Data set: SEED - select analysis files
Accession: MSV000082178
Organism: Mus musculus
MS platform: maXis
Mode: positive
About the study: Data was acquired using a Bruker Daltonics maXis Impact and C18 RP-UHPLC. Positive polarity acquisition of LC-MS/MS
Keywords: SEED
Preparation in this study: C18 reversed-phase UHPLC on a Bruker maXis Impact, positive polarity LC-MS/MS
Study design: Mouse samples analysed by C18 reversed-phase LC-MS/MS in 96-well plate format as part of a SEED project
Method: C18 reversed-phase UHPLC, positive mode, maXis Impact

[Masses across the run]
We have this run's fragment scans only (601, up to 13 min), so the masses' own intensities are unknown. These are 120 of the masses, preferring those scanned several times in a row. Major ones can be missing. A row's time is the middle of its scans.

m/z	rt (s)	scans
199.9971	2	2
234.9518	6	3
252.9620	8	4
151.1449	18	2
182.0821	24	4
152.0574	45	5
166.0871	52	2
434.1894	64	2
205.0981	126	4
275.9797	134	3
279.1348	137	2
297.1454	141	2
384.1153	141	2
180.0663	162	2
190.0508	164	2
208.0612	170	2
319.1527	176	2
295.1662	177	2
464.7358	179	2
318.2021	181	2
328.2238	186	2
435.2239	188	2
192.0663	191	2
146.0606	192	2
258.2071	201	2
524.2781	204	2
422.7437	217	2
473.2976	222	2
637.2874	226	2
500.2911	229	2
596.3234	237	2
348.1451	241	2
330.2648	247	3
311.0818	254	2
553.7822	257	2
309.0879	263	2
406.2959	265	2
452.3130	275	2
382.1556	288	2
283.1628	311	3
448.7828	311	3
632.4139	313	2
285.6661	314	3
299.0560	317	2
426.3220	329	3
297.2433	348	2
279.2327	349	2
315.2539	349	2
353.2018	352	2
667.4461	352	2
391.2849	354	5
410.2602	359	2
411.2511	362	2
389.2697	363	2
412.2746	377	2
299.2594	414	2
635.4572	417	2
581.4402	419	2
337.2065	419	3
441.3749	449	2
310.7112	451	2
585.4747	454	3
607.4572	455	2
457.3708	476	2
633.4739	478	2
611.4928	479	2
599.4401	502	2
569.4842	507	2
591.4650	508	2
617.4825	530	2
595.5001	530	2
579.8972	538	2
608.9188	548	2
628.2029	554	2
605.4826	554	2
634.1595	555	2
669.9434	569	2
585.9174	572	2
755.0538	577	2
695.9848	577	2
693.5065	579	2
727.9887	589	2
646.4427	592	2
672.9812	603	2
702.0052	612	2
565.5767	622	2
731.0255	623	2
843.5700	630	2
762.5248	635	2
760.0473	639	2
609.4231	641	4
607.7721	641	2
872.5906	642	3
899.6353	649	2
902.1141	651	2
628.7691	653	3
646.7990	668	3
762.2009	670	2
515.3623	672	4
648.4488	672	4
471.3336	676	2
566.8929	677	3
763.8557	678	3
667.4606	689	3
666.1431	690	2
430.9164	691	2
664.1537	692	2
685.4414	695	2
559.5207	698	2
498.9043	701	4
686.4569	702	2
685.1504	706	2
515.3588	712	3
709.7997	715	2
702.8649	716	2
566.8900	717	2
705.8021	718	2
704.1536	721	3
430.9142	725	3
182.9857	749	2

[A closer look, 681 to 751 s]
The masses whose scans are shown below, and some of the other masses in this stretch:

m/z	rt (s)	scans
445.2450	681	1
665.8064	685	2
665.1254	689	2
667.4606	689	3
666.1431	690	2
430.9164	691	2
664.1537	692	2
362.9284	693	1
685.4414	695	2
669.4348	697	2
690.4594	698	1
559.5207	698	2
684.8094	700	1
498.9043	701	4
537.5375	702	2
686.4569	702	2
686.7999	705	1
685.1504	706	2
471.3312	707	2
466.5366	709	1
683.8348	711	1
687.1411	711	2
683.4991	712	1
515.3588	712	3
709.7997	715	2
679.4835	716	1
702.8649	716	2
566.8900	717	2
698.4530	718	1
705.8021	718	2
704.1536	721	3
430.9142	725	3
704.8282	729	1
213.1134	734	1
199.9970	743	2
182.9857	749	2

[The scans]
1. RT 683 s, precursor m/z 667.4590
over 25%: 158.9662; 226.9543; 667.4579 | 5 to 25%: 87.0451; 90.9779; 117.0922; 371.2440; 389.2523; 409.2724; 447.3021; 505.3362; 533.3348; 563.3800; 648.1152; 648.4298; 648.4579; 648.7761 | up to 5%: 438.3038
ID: Small ions: 117.0922 C6H13O2+, 87.0451 C4H7O2+. No formula scored well. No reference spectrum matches.

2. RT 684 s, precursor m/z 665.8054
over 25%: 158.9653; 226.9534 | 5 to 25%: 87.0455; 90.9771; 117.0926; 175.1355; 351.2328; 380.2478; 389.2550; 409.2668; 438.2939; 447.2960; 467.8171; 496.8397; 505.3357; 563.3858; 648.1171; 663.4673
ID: Likely inorganic or metal-containing ion. This scan alone may not settle the call. (p = 0.76)

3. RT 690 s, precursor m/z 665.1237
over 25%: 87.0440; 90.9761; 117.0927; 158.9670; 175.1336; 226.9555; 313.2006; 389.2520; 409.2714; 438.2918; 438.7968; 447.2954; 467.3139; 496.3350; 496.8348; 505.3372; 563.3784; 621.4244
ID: Small ions: 117.0927 C6H13O2+, 87.0440 C4H7O2+. No formula scored well. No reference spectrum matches.

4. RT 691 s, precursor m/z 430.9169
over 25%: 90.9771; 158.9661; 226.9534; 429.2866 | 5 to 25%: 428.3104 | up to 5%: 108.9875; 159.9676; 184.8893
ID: Likely salt cluster ion. (p = 0.84)

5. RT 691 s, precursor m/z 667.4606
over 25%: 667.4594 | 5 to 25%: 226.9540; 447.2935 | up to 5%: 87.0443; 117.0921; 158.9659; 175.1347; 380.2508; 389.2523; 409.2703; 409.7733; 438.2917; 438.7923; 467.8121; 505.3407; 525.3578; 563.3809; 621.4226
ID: Losses from the precursor: C2H6O to 621.4226. Small ions: 87.0443 C4H7O2+. No formula scored well. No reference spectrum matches.

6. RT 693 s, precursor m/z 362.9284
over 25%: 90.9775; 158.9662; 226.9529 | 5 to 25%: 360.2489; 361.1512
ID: Likely salt cluster ion. (p = 0.80)

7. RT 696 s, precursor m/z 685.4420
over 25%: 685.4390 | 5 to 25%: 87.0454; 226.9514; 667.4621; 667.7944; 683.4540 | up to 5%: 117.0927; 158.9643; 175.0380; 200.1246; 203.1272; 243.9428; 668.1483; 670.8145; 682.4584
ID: Ion formula probably C42H63NaO4P+. Another ion of the same compound would help confirm this.

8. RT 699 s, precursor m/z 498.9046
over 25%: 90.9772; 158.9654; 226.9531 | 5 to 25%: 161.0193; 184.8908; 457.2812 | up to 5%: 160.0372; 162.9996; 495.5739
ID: Likely salt cluster ion. (p = 0.96)

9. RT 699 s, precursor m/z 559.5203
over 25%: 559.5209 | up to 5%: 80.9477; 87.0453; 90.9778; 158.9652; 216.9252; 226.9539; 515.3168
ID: The ion is C34H68N2NaO2+. Another ion of the same compound would help confirm this.

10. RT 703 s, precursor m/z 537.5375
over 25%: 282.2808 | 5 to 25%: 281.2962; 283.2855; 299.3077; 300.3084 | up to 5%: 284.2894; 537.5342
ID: Tentatively N-[2-(hexadecanoylamino)ethyl]hexadecanamide, CCCCCCCCCCCCCCCC(=O)NCCNC(=O)CCCCCCCCCCCCCCC or a related isomer (C34H68N2O2, [M+H]+). (p = 0.68).
Peaks:
  m/z 281.2962 C18H37N2+
  m/z 282.2808 C18H36NO+
  m/z 299.3077 C18H39N2O+
  m/z 537.5342 C34H69N2O2+ (precursor)

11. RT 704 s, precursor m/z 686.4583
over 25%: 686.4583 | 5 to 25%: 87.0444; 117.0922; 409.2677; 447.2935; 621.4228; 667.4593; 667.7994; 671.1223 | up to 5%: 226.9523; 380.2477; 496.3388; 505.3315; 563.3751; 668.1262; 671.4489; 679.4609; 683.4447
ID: Small ions: 117.0922 C6H13O2+, 87.0444 C4H7O2+. No formula scored well. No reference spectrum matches.

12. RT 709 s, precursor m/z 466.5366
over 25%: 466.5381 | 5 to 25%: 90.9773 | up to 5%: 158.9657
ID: Likely inorganic or metal-containing ion. (p = 0.80)

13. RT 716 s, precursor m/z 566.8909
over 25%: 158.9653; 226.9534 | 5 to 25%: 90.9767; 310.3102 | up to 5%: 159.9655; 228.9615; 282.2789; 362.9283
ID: Likely salt cluster ion. (p = 0.80)

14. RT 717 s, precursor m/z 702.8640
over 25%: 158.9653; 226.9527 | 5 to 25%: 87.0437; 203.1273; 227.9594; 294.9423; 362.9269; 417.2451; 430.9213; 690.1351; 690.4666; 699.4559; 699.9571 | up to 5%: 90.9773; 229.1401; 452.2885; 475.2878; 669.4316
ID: Likely salt cluster ion. This scan alone may not settle the call. (p = 0.79)

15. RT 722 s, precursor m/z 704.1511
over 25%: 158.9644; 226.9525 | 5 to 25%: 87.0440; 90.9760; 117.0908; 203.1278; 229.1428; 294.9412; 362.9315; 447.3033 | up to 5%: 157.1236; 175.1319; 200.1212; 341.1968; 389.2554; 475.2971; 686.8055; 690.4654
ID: Formula only (level 4): C28H31ClFN3O15, [M+H]+.
Peaks:
  m/z 87.0440 C4H7O2+
  m/z 90.9760 C3HClF+
  m/z 117.0908 C6H13O2+
  m/z 157.1236 C9H17O2+
  m/z 203.1278 C10H19O4+
  m/z 226.9525 C4HClFN2O6+

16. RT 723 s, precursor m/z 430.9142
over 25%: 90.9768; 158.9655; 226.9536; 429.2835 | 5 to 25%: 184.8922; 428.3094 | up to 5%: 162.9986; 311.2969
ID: Likely salt cluster ion. (p = 0.84)

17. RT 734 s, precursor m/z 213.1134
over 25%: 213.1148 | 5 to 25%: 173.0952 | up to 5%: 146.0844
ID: Likely formula C12H12N4 ([M+H]+, ion C12H13N4+). This scan alone may not settle the call. (p = 0.81).
Chance of each structure for C12H12N4 [M+H]+:
  Cc1cc2ncccc2c2nc(N)n(C)c12: 27%
  3,4-dimethylimidazo[4,5-h]quinolin-2-amine, Cc1cc2cccnc2c2nc(N)n(C)c12: 4%
  none of these: 69%

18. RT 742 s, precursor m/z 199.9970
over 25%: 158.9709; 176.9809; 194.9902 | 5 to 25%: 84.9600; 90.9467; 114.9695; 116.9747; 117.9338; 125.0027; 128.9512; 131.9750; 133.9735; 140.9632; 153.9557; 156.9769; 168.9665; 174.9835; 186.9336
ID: Likely inorganic or metal-containing ion. This scan alone may not settle the call. (p = 0.78)

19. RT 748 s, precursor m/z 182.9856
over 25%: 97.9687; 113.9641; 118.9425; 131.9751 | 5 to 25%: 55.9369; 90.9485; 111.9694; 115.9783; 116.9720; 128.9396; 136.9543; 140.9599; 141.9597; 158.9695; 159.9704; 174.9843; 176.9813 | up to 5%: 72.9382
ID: Likely inorganic or metal-containing ion. (p = 0.80)

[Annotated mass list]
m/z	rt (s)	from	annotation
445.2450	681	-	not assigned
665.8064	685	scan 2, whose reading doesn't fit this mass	not assigned
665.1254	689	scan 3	not assigned
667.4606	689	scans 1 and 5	not assigned
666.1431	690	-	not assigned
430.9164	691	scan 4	probably a salt cluster ion
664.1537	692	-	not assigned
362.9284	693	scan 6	probably a salt cluster ion
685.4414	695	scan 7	tentatively C42H63NaO4P+
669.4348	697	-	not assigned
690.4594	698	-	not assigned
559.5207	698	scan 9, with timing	probably [M+Na]+ of the molecule that gives 537.5375 (tentatively N-[2-(hexadecanoylamino)ethyl]hexadecanamide or an isomer), usually a lab contaminant
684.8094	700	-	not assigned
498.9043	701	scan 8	probably a salt cluster ion
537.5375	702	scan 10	tentatively N-[2-(hexadecanoylamino)ethyl]hexadecanamide or an isomer, C34H68N2O2 [M+H]+, usually a lab contaminant
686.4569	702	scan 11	not assigned
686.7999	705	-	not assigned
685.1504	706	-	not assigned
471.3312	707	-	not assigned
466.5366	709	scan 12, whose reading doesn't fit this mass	not assigned
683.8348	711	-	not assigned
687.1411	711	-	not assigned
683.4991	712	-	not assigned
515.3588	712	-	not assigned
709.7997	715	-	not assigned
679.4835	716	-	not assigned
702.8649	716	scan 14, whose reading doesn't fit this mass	not assigned
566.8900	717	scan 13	probably a salt cluster ion
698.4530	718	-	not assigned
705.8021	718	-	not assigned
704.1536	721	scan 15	probably C28H31ClFN3O15 [M+H]+
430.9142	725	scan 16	probably a salt cluster ion
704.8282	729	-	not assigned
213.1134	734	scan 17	probably C12H12N4 [M+H]+
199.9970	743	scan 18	probably an inorganic or metal-containing ion
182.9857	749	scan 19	probably an inorganic or metal-containing ion

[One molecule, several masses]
- At 702 s, 2 masses probably come from one molecule, tentatively N-[2-(hexadecanoylamino)ethyl]hexadecanamide or an isomer (C34H68N2O2), usually a lab contaminant: 537.5375 [M+H]+ and 559.5207 [M+Na]+.